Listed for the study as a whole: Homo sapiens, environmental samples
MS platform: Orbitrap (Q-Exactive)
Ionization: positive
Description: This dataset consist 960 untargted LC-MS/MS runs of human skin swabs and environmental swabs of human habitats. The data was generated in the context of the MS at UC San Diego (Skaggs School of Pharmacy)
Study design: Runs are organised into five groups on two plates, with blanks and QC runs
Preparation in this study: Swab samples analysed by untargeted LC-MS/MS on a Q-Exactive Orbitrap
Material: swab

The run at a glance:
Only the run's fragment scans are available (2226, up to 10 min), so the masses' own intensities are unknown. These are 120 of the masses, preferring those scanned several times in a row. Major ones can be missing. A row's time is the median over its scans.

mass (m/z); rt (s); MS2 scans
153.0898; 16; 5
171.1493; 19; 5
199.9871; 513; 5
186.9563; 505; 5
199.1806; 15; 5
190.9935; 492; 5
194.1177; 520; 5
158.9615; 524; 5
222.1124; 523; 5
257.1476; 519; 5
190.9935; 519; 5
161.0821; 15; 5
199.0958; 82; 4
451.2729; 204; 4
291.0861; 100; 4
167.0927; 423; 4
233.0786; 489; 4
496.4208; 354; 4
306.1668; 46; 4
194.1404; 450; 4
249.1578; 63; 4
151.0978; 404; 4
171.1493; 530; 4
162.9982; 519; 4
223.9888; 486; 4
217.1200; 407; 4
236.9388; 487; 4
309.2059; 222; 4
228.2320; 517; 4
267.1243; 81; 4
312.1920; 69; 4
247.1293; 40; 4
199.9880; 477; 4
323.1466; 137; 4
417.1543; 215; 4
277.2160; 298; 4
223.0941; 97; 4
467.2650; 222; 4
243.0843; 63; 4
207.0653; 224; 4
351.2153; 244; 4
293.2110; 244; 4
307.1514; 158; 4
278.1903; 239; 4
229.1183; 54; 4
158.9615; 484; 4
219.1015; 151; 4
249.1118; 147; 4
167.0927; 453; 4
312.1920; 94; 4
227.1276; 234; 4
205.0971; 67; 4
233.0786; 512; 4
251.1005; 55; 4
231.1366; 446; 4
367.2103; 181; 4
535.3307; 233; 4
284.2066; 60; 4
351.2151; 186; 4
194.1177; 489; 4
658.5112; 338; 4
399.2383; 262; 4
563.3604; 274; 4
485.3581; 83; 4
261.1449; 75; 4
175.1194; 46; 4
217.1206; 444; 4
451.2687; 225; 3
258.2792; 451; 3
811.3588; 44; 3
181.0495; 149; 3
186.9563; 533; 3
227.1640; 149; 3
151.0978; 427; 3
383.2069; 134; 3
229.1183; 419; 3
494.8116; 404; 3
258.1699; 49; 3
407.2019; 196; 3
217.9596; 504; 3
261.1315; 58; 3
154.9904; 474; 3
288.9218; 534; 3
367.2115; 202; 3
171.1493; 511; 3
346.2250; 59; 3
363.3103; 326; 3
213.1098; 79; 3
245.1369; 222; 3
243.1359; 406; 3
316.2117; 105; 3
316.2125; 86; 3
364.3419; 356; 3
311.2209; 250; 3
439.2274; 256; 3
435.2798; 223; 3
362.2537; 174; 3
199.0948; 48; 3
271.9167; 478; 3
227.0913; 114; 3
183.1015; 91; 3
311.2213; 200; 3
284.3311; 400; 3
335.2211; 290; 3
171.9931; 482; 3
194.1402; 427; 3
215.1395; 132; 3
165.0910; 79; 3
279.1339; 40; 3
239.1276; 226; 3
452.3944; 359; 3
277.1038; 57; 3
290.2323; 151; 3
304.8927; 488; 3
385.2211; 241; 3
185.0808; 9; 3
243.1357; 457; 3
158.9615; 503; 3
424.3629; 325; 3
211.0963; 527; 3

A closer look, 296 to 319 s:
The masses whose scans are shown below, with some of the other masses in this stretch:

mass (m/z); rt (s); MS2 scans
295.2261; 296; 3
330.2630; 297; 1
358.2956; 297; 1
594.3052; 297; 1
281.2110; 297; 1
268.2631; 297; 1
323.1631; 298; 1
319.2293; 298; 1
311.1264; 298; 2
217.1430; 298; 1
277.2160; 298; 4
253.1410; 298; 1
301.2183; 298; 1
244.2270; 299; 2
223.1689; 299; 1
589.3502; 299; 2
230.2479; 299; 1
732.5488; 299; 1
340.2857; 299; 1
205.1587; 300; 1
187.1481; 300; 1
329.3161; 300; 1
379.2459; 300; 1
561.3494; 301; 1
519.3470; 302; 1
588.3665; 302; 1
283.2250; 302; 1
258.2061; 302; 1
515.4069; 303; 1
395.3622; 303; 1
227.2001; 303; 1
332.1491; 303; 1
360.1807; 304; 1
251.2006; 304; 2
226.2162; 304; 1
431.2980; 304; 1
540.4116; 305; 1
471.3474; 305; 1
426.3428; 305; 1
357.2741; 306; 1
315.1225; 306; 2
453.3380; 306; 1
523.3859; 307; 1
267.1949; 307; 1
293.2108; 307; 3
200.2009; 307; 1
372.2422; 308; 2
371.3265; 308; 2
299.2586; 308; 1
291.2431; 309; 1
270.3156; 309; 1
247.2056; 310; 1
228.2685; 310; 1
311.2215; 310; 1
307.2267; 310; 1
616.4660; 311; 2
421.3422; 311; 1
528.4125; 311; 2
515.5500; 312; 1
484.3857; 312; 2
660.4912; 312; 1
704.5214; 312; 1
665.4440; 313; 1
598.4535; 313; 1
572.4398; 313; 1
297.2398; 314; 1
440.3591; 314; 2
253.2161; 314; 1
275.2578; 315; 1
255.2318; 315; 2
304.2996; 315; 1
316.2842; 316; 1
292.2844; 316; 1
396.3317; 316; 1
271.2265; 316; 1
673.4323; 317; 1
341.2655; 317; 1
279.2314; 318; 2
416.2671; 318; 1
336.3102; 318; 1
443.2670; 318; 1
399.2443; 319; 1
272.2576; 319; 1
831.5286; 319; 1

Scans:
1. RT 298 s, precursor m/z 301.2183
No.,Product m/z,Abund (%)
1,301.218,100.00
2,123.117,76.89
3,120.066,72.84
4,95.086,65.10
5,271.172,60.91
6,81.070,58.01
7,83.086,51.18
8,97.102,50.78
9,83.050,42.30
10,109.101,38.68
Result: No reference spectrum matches. No confident formula. Fragments with one fitting formula: 123.117 C9H15+, 97.102 C7H13+, 95.086 C7H11+, 83.086 C6H11+, 81.070 C6H9+.

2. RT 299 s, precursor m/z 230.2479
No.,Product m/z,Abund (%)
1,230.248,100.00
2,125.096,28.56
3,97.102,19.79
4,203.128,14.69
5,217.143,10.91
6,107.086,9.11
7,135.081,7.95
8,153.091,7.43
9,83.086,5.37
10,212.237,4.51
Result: Assigned product ions: 212.237 C14H30N+, 97.102 C7H13+, 83.086 C6H11+. Ion formula C14H32NO+; adduct and structure open.

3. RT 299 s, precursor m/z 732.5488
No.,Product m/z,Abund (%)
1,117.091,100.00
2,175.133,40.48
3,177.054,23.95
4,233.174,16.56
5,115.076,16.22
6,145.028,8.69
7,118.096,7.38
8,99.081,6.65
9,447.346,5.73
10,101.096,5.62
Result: Assigned ions: 233.174 C12H25O4+, 177.054 C10H9O3+, 175.133 C9H19O3+, 145.028 C9H5O2+, 117.091 C6H13O2+, 115.076 C6H11O2+. [M+NH4]+ of C36H74O13; best candidate, uncertain: PPG (12), CC(O)COC(C)COC(C)COC(C)COC(C)COC(C)COC(C)COC(C)COC(C)COC(C)COC(C)COC(C)CO. (p = 0.68).
Chance of each structure for C36H74O13 [M+NH4]+:
PPG (12), CC(O)COC(C)COC(C)COC(C)COC(C)COC(C)COC(C)COC(C)COC(C)COC(C)COC(C)COC(C)CO 0.68
OCCCOCCCOCCCOCCCOCCCOCCCOCCCOCCCOCCCOCCCOCCCOCCCO 0.05
other 0.27

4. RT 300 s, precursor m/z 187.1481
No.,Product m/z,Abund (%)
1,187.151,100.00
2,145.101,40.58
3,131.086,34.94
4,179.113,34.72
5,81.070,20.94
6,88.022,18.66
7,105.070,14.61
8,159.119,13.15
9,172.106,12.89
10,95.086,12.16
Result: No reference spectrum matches. No confident formula. Mass differences fit C3H6 to 145.101, C4H8 to 131.086. Fragments with one fitting formula: 145.101 C11H13+, 131.086 C10H11+, 105.070 C8H9+, 95.086 C7H11+, 81.070 C6H9+.

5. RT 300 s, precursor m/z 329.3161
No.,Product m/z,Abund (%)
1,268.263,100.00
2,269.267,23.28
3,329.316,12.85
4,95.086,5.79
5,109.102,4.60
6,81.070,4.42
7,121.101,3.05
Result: Likely N,N-dimethyl-3-(tetradecanoylamino)propan-1-amine oxide, CCCCCCCCCCCCCC(=O)NCCC[N+](C)(C)[O-] or a close isomer (C19H40N2O2, [M+H]+). (p = 0.70)

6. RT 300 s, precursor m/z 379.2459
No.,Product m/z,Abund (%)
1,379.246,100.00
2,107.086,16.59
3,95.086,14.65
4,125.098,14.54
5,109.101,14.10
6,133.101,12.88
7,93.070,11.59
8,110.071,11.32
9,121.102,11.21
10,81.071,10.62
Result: Ion formula C22H35O5+; adduct and structure open. A better scan would help confirm this.

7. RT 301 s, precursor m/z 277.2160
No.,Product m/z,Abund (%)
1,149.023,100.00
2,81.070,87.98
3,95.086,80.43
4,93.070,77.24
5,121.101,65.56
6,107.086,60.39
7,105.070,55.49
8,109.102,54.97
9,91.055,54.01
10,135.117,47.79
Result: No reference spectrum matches. No confident formula. Fragments with one fitting formula: 121.101 C9H13+, 107.086 C8H11+, 95.086 C7H11+, 93.070 C7H9+, 81.070 C6H9+.

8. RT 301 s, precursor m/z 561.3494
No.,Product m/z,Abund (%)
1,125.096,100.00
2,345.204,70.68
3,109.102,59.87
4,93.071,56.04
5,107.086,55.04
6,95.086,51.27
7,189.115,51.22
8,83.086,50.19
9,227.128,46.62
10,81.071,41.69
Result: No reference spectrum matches. No confident formula. Fragments with one fitting formula: 125.096 C8H13O+, 109.102 C8H13+, 107.086 C8H11+, 95.086 C7H11+, 93.071 C7H9+.

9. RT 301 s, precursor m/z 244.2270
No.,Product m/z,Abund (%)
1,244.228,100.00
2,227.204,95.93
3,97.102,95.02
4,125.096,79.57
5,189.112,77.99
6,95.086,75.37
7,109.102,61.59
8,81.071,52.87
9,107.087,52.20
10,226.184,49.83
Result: Ion formula C14H30NO2+; adduct and structure open. A better scan would help confirm this.

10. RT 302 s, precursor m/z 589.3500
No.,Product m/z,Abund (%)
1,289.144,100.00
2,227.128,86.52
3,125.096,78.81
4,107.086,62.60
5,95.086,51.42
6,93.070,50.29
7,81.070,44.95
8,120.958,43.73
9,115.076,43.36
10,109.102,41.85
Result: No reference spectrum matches. No confident formula. Fragments with one fitting formula: 125.096 C8H13O+, 107.086 C8H11+, 95.086 C7H11+, 93.070 C7H9+, 81.070 C6H9+.

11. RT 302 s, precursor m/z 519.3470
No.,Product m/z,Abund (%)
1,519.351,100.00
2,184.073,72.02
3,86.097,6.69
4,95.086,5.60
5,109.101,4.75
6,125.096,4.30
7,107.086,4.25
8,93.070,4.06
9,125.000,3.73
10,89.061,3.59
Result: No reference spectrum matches. No confident formula. Fragments with one fitting formula: 125.096 C8H13O+, 109.101 C8H13+, 107.086 C8H11+, 95.086 C7H11+, 86.097 C5H12N+.

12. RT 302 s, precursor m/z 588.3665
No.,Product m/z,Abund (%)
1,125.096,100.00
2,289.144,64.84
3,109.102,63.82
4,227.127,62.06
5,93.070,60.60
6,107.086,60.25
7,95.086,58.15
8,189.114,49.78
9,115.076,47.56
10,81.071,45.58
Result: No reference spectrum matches. No confident formula. Fragments with one fitting formula: 125.096 C8H13O+, 109.102 C8H13+, 107.086 C8H11+, 95.086 C7H11+, 93.070 C7H9+.

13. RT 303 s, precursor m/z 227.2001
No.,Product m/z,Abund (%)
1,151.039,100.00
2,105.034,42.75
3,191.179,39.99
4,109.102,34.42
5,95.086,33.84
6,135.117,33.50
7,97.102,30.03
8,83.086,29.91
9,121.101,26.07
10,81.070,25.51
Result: Assigned ions: 191.179 C14H23+, 121.101 C9H13+, 109.102 C8H13+, 97.102 C7H13+, 95.086 C7H11+, 83.086 C6H11+. Ion formula C14H27O2+; adduct and structure open. (p = 1.00)

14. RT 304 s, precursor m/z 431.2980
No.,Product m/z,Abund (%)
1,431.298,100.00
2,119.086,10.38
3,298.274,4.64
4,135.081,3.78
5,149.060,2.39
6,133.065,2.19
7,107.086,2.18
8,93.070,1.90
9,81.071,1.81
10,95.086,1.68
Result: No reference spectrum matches. No confident formula. Fragments with one fitting formula: 135.081 C9H11O+, 119.086 C9H11+, 107.086 C8H11+, 93.070 C7H9+, 81.071 C6H9+.

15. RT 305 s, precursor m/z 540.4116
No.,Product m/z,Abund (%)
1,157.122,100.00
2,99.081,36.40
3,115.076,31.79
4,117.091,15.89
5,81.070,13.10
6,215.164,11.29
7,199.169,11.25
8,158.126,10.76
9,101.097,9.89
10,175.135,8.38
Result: Assigned product ions: 157.122 C9H17O2+, 99.081 C6H11O+. Likely formula C27H54O9 ([M+NH4]+, ion C27H58NO9+). (p = 0.93).
Chance of each structure for C27H54O9 [M+NH4]+:
C=CCOCC(C)OCC(C)OCC(C)OCC(C)OCC(C)OCC(C)OCC(C)OCC(C)O (in silico) 0.20
other 0.80

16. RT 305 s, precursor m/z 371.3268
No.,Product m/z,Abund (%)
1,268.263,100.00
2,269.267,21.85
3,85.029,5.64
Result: Ion formula C21H43N2O3+; adduct and structure open. (p = 1.00) Likely class: Carboxylic acids and derivatives.

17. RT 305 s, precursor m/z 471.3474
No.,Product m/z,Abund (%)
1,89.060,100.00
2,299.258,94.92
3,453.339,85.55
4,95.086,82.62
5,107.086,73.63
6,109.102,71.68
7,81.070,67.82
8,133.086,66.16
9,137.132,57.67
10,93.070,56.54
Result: Fragment formulas: 453.339 C30H45O3+, 299.258 C18H35O3+, 95.086 C7H11+. Likely formula C30H46O4 ([M+H]+, ion C30H47O4+). (p = 0.87)

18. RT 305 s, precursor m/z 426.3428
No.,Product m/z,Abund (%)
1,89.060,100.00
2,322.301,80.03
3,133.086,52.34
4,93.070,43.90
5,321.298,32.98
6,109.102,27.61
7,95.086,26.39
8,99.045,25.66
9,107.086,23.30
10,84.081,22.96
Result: Ion formula C21H48NO7+; adduct and structure open. A better scan would help confirm this. (p = 0.95)

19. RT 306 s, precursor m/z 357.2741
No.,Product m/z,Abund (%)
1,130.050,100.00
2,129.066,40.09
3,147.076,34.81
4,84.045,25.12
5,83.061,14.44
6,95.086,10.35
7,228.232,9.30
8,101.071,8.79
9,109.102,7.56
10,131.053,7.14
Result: Fragments: 147.076 C5H11N2O3+, 130.050 C5H8NO3+, 129.066 C5H9N2O2+. Neutral formula C19H36N2O4 ([M+H]+); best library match Gln-C14:0, SMILES CCCCCCCCCCCCCC(=O)NC(CCC(N)=O)C(=O)O. Chain, branch and double-bond positions are not determined.

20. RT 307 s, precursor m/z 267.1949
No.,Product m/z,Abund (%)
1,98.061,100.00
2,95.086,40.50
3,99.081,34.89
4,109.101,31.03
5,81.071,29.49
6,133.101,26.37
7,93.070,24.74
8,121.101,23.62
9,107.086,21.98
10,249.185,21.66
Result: Likely formula C16H26O3 ([M+H]+, ion C16H27O3+). (p = 0.82)

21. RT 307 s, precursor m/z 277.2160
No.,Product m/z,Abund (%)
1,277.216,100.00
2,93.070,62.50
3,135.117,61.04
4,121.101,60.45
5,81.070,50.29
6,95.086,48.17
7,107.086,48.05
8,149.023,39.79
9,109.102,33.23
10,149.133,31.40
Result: Assigned ions: 135.117 C10H15+, 121.101 C9H13+, 93.070 C7H9+. Ion formula C18H29O2+; adduct and structure open. (p = 1.00)

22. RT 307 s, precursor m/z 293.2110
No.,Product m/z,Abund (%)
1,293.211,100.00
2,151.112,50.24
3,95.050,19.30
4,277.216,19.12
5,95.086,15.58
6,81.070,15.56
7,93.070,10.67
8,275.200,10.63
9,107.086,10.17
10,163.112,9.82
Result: Fragment formulas: 151.112 C10H15O+, 95.086 C7H11+, 95.050 C6H7O+, 81.070 C6H9+. Ion formula C18H29O3+; adduct and structure open. (p = 1.00)

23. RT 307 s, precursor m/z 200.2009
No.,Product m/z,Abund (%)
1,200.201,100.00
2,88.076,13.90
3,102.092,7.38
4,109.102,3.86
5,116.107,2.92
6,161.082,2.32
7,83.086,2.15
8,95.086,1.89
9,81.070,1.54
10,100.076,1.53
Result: Peaks explained: 116.107 C6H14NO+, 109.102 C8H13+, 102.092 C5H12NO+, 95.086 C7H11+, 88.076 C4H10NO+, 83.086 C6H11+. Likely Dodecanamide, CCCCCCCCCCCC(N)=O or a close isomer (C12H25NO, [M+H]+). (p = 0.73)

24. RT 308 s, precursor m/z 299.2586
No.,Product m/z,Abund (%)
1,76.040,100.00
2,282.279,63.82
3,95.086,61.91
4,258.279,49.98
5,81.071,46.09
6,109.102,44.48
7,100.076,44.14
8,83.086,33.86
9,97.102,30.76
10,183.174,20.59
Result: Assigned ions: 95.086 C7H11+, 81.071 C6H9+. Best ion formula, uncertain: C18H35O3+. (p = 0.68).
Chance of each structure for C18H34O3 [M+H]+:
FA 18:1+1O, CCCCCCCCC1OC1CCCCCCCC(=O)O 0.11
other 0.89

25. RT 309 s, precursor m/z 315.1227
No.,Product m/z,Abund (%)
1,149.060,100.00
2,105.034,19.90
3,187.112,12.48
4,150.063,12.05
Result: Fragment formulas: 187.112 C13H15O+, 149.060 C9H9O2+, 105.034 C7H5O+. Likely Diethylene glycol dibenzoate, O=C(OCCOCCOC(=O)c1ccccc1)c1ccccc1 or a close isomer (C18H18O5, [M+H]+). (p = 0.88).
Chance of each structure for C18H18O5 [M+H]+:
Diethylene glycol dibenzoate, O=C(OCCOCCOC(=O)c1ccccc1)c1ccccc1 0.42
other 0.58

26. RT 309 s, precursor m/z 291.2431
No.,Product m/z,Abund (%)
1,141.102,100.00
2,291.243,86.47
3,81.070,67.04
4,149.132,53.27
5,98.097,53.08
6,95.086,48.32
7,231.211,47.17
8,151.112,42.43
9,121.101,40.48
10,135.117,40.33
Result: Fragment formulas: 231.211 C17H27+, 149.132 C11H17+, 141.102 C7H13N2O+, 98.097 C6H12N+, 95.086 C7H11+, 81.070 C6H9+. Best ion formula, uncertain: C18H31N2O+. (p = 0.89)

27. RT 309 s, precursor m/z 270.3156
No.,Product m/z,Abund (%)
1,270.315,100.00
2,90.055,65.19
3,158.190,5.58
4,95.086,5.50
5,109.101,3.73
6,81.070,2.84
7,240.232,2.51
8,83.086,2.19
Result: Ion formula C18H40N+; adduct and structure open.

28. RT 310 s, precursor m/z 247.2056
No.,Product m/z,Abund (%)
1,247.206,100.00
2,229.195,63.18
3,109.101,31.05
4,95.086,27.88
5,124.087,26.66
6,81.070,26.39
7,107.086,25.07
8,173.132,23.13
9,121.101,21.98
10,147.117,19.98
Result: Fragment formulas: 229.195 C17H25+, 109.101 C8H13+. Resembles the [M+H-H2O]+ spectrum of FA 18:2 (m/z 263.2369); the precursor differs by -CH4. 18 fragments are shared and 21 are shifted. Ion formula C17H27O+. The formula is firmer than the structure.

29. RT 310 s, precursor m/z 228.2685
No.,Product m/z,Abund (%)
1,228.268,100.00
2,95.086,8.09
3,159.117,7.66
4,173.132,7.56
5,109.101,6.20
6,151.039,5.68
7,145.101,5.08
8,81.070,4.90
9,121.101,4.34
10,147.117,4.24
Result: Ion formula C15H34N+; adduct and structure open. A better scan would help confirm this.

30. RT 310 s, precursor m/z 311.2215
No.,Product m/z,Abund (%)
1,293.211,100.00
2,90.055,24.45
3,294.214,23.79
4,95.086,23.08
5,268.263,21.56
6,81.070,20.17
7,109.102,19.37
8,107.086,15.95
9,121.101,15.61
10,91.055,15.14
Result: Fragment formulas: 293.211 C18H29O3+, 121.101 C9H13+, 109.102 C8H13+, 107.086 C8H11+, 95.086 C7H11+, 81.070 C6H9+. Likely formula C18H30O4 ([M+H]+, ion C18H31O4+). (p = 0.72).
Chance of each structure for C18H30O4 [M+H]+:
12-[(Z)-1-hydroxyhex-3-enoxy]dodeca-9,11-dienoic acid, CCC=CCC(O)OC=CC=CCCCCCCCC(=O)O 0.05
CCC=CCC=CC=COC(O)CCCCCCCC(=O)O 0.03
other 0.92

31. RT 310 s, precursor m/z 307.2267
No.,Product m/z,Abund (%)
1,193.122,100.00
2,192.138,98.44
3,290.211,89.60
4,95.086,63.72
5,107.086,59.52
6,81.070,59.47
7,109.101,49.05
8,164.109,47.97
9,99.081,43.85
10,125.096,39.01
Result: Assigned product ions: 193.122 C12H17O2+, 107.086 C8H11+, 95.086 C7H11+. Likely formula C19H30O3 ([M+H]+, ion C19H31O3+). (p = 0.72)

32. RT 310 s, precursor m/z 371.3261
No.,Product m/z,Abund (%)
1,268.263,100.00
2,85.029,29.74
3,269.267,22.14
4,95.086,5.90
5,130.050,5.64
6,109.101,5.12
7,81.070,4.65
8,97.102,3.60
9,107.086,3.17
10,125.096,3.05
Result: Assigned product ions: 268.263 C17H34NO+, 130.050 C5H8NO3+, 95.086 C7H11+, 85.029 C4H5O2+. Best ion formula, uncertain: C21H43N2O3+. (p = 0.81)

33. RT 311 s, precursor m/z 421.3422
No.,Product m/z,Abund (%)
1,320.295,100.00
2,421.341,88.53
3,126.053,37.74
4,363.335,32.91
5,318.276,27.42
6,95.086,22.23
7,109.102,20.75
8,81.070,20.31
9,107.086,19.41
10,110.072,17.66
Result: Best ion formula, uncertain: C23H46N2NaO3+. A better scan would help confirm this. (p = 0.70).
Chance of each structure for C23H46N2O3 [M+Na]+:
pendecamaine, CCCCCCCCCCCCCCCC(=O)NCCC[N+](C)(C)CC(=O)[O-] 0.33
CCCCCCCCC(CCCCCC)C([O-])=NCCC[N+](C)(C)CC(=O)O 0.05
other 0.62

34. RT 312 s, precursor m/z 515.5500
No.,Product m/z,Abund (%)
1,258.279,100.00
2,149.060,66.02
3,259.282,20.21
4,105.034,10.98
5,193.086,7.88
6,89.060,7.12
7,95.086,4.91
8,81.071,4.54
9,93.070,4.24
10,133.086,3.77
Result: Best ion formula, uncertain: C32H71N2O2+. A better scan would help confirm this. (p = 0.76)

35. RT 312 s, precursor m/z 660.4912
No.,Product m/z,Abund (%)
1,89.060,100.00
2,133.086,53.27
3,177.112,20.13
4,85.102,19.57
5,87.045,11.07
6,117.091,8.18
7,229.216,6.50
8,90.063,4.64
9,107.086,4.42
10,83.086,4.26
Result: Peaks explained: 133.086 C6H13O3+, 89.060 C4H9O2+. Tentatively CCCCCCCCCCOCCOCCOCCOCCOCCOCCOCCOCCOCCOCCOCCO or a related isomer (C32H66O12, [M+NH4]+). (p = 0.57)

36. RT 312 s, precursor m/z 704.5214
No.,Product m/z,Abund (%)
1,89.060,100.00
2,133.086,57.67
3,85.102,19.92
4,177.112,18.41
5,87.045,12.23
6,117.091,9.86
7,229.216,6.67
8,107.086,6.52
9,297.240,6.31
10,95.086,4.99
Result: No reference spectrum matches. Candidate ion formulas, none certain: C38H75NO8P+, score 0.86. Top candidate: [M+H]+ of C38H74NO8P. If C38H75NO8P+: assigned ions: 87.045 C4H7O2+, 85.102 C6H13+.

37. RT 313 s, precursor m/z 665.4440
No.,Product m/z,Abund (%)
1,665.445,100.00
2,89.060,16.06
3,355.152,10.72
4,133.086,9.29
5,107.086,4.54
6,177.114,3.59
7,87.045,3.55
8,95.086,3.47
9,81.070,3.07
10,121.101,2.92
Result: Comes out with scan 35, and together they fit one molecule, C32H66O12, as [M+NH4]+ there and [M+Na]+ here. The ion is then C32H66NaO12+.

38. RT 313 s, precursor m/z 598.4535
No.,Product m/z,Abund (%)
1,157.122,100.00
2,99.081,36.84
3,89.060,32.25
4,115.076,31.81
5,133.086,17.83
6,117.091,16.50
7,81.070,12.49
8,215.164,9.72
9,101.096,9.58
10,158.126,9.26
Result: Fragments: 157.122 C9H17O2+, 133.086 C6H13O3+, 117.091 C6H13O2+, 115.076 C6H11O2+, 99.081 C6H11O+, 89.060 C4H9O2+. Likely formula C30H60O10 ([M+NH4]+, ion C30H64NO10+). (p = 0.80).
Chance of each structure for C30H60O10 [M+NH4]+:
C=CCOCC(C)OCC(C)OCC(C)OCC(C)OCC(C)OCC(C)OCC(C)OCC(C)OCC(C)O (in silico) 0.09
1,5,9,13,17,21,25,29,33,37-decaoxacyclotetracontane, C1COCCCOCCCOCCCOCCCOCCCOCCCOCCCOCCCOCCCOC1 0.05
C=CCOC(C)COC(C)COC(C)COC(C)COC(C)COC(C)COC(C)COC(C)COC(C)CO (in silico) 0.03
other 0.83

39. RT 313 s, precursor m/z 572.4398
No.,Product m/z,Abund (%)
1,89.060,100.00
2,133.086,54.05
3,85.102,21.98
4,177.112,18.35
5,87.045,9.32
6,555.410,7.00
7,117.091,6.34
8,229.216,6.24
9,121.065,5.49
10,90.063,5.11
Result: Peaks explained: 133.086 C6H13O3+, 89.060 C4H9O2+, 85.102 C6H13+. Likely formula C28H58O10 ([M+NH4]+, ion C28H62NO10+). (p = 0.97).
Chance of each structure for C28H58O10 [M+NH4]+:
CCCCCCCCCCOCCOCCOCCOCCOCCOCCOCCOCCOCCO 0.46
CC(C)CCCCCCCOCCOCCOCCOCCOCCOCCOCCOCCOCCO 0.05
other 0.49

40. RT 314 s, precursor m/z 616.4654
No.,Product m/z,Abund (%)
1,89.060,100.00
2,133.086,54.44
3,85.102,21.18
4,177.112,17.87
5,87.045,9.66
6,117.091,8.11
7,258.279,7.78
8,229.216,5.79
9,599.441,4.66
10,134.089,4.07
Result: Fragments: 133.086 C6H13O3+, 89.060 C4H9O2+. Tentatively CCCCCCCCCCOCCOCCOCCOCCOCCOCCOCCOCCOCCOCCO or a related isomer (C30H62O11, [M+NH4]+). (p = 0.58)

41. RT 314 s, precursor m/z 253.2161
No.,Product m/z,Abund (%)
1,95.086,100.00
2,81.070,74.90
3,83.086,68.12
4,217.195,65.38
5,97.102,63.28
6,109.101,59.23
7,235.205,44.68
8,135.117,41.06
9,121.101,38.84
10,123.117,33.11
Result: Assigned product ions: 217.195 C16H25+, 109.101 C8H13+, 97.102 C7H13+, 95.086 C7H11+, 83.086 C6H11+, 81.070 C6H9+. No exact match. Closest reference: FA 18:2 ([M+H]+ 281.2475), shifted by -28.0313 (-C2H4). (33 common, 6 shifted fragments) That gives C16H28O2 ([M+H]+). Most simply C2H4 fewer (chain two carbons shorter), position undetermined. The scaffold is a hypothesis.

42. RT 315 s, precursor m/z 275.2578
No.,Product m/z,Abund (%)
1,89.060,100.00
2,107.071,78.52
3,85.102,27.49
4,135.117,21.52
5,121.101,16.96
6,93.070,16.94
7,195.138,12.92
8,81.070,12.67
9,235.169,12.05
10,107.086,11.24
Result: Tentatively 2-(2-dodecoxyethoxy)ethanol, CCCCCCCCCCCCOCCOCCO or a related isomer (C16H34O3, [M+H]+). A better scan would help confirm this. (p = 0.54)

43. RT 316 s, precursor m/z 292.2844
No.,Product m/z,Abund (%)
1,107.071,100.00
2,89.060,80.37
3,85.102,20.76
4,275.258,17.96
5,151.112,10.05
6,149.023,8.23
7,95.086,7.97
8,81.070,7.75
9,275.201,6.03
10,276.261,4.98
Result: Elutes with scan 42, and the two masses fit one molecule, C16H34O3, as [M+H]+ there and [M+NH4]+ here. Tentatively 2-(2-dodecoxyethoxy)ethanol, CCCCCCCCCCCCOCCOCCO or a related isomer (C16H34O3, [M+NH4]+). (p = 0.50)

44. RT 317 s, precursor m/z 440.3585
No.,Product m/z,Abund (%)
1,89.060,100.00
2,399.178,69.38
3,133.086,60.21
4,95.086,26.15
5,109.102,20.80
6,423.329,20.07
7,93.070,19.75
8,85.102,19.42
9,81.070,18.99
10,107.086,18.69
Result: Fragment formulas: 133.086 C6H13O3+, 109.102 C8H13+, 95.086 C7H11+, 89.060 C4H9O2+. Likely formula C22H46O7 ([M+NH4]+, ion C22H50NO7+). (p = 0.98). Likely class: Organooxygen compounds.
Chance of each structure for C22H46O7 [M+NH4]+:
CCCCCCCCCCOCCOCCOCCOCCOCCOCCO 0.43
other 0.57

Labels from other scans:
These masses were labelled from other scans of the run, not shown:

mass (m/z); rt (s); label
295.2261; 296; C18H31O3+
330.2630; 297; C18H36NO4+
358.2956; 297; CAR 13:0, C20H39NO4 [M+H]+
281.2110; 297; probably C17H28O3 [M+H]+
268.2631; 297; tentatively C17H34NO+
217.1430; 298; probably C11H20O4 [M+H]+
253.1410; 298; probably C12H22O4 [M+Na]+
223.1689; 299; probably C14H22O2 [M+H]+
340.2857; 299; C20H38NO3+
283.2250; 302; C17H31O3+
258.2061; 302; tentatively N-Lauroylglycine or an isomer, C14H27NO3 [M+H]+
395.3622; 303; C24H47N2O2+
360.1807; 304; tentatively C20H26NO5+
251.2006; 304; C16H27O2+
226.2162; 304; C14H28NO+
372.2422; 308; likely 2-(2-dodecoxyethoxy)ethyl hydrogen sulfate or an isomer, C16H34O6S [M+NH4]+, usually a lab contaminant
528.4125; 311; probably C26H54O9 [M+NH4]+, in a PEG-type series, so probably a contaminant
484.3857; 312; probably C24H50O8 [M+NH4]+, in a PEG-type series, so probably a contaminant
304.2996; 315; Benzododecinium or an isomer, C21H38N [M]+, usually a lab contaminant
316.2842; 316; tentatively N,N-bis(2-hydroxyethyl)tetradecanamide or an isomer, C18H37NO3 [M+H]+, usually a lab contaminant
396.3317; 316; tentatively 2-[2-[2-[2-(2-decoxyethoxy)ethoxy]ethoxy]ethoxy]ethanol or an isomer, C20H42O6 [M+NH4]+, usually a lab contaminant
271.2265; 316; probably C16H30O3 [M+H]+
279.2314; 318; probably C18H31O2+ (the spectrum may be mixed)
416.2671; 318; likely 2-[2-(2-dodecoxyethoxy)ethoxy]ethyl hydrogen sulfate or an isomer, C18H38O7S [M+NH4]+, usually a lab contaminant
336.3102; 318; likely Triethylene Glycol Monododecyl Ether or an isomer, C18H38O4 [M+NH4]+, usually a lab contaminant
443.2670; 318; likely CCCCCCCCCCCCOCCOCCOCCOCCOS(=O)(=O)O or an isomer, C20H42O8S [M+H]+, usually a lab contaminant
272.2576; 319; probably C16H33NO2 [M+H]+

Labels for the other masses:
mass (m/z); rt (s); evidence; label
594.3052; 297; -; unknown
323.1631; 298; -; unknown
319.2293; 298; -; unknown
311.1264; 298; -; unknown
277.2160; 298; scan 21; C18H29O2+
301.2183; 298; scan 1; unknown
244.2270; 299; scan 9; probably C14H30NO2+
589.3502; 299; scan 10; unknown
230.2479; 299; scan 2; probably C14H32NO+
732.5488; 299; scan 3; tentatively PPG (12), C36H74O13 [M+NH4]+, usually a lab contaminant
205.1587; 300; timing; probably [M+H-H2O]+ of the molecule that gives 223.1689 (C14H22O2)
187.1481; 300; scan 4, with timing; probably [M+H-2H2O]+ of the molecule that gives 223.1689 (C14H22O2)
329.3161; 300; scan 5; likely N,N-dimethyl-3-(tetradecanoylamino)propan-1-amine oxide or an isomer, C19H40N2O2 [M+H]+, usually a lab contaminant
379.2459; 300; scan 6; probably C22H35O5+
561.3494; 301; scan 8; unknown
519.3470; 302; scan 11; unknown
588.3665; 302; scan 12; unknown
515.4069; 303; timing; probably [2M+H]+ of the molecule that gives 258.2061 (tentatively N-Lauroylglycine or an isomer)
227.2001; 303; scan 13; C14H27O2+
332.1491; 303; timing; probably [M+NH4]+ of the molecule that gives 315.1225 (likely Diethylene glycol dibenzoate or an isomer), usually a lab contaminant
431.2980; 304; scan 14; unknown
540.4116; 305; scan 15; probably C27H54O9 [M+NH4]+
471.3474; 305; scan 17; probably C30H46O4 [M+H]+
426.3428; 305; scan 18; probably C21H48NO7+
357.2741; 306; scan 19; putatively Gln-C14:0 or an isomer, C19H36N2O4 [M+H]+
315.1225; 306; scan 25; likely Diethylene glycol dibenzoate or an isomer, C18H18O5 [M+H]+, usually a lab contaminant
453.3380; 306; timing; probably [M+H-H2O]+ of the molecule that gives 471.3474 (C30H46O4)
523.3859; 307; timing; probably [M+H]+ of the molecule that gives 540.4116 (C27H54O9)
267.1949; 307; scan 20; probably C16H26O3 [M+H]+
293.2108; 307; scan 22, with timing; probably [M+H-H2O]+ of the molecule that gives 311.2215 (C18H30O4)
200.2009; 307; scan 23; likely Dodecanamide or an isomer, C12H25NO [M+H]+, usually a lab contaminant
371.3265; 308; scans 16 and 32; C21H43N2O3+
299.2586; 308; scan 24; tentatively C18H35O3+
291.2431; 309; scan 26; tentatively C18H31N2O+
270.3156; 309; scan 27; probably C18H40N+
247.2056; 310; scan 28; C17H27O+
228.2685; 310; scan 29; probably C15H34N+
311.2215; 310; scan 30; probably C18H30O4 [M+H]+
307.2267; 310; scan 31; probably C19H30O3 [M+H]+
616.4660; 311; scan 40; tentatively CCCCCCCCCCOCCOCCOCCOCCOCCOCCOCCOCCOCCOCCO or an isomer, C30H62O11 [M+NH4]+, usually a lab contaminant
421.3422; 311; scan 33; tentatively C23H46N2NaO3+
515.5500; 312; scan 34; tentatively C32H71N2O2+
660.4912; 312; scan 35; tentatively CCCCCCCCCCOCCOCCOCCOCCOCCOCCOCCOCCOCCOCCOCCO or an isomer, C32H66O12 [M+NH4]+, usually a lab contaminant
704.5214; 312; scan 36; unknown
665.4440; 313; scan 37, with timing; probably [M+Na]+ of the molecule that gives 660.4912 (tentatively CCCCCCCCCCOCCOCCOCCOCCOCCOCCOCCOCCOCCOCCOCCO or an isomer), usually a lab contaminant
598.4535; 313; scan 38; probably C30H60O10 [M+NH4]+
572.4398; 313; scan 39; probably C28H58O10 [M+NH4]+, in a PEG-type series, so probably a contaminant
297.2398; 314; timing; probably [M+Na]+ of the molecule that gives 275.2578 (tentatively 2-(2-dodecoxyethoxy)ethanol or an isomer), usually a lab contaminant
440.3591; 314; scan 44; probably C22H46O7 [M+NH4]+, in a PEG-type series, so probably a contaminant
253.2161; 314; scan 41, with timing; probably [M+H-H2O]+ of the molecule that gives 271.2265 (C16H30O3)
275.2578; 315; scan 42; tentatively 2-(2-dodecoxyethoxy)ethanol or an isomer, C16H34O3 [M+H]+, usually a lab contaminant
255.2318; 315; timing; probably [M+H-NH3]+ of the molecule that gives 272.2576 (C16H33NO2)
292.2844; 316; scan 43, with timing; probably [M+NH4]+ of the molecule that gives 275.2578 (tentatively 2-(2-dodecoxyethoxy)ethanol or an isomer), usually a lab contaminant
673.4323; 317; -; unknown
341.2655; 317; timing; probably [M+Na]+ of the molecule that gives 336.3102 (likely Triethylene Glycol Monododecyl Ether or an isomer), usually a lab contaminant
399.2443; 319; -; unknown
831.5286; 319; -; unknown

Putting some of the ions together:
- At 299 s, 3 masses probably come from one molecule, C14H22O2: 223.1689 [M+H]+, 205.1587 [M+H-H2O]+ and 187.1481 [M+H-2H2O]+.
- At 302 s, 2 masses probably come from one molecule, tentatively N-Lauroylglycine or an isomer (C14H27NO3): 258.2061 [M+H]+ and 515.4069 [2M+H]+.
- At 305 s, 2 masses probably come from one molecule, C27H54O9: 540.4116 [M+NH4]+ and 523.3859 [M+H]+.
- At 305 s, 2 masses probably come from one molecule, C30H46O4: 471.3474 [M+H]+ and 453.3380 [M+H-H2O]+.
- At 306 s, 2 masses probably come from one molecule, likely Diethylene glycol dibenzoate or an isomer (C18H18O5), usually a lab contaminant: 315.1225 [M+H]+ and 332.1491 [M+NH4]+.
- At 310 s, 2 masses probably come from one molecule, C18H30O4: 311.2215 [M+H]+ and 293.2108 [M+H-H2O]+.
- At 312 s, 2 masses probably come from one molecule, tentatively CCCCCCCCCCOCCOCCOCCOCCOCCOCCOCCOCCOCCOCCOCCO or an isomer (C32H66O12), usually a lab contaminant: 660.4912 [M+NH4]+ and 665.4440 [M+Na]+.
- At 315 s, 3 masses probably come from one molecule, tentatively 2-(2-dodecoxyethoxy)ethanol or an isomer (C16H34O3), usually a lab contaminant: 275.2578 [M+H]+, 297.2398 [M+Na]+ and 292.2844 [M+NH4]+.
- At 316 s, 2 masses probably come from one molecule, C16H30O3: 271.2265 [M+H]+ and 253.2161 [M+H-H2O]+.
- At 318 s, 2 masses probably come from one molecule, likely Triethylene Glycol Monododecyl Ether or an isomer (C18H38O4), usually a lab contaminant: 336.3102 [M+NH4]+ and 341.2655 [M+Na]+.
- At 319 s, 2 masses probably come from one molecule, C16H33NO2: 272.2576 [M+H]+ and 255.2318 [M+H-NH3]+.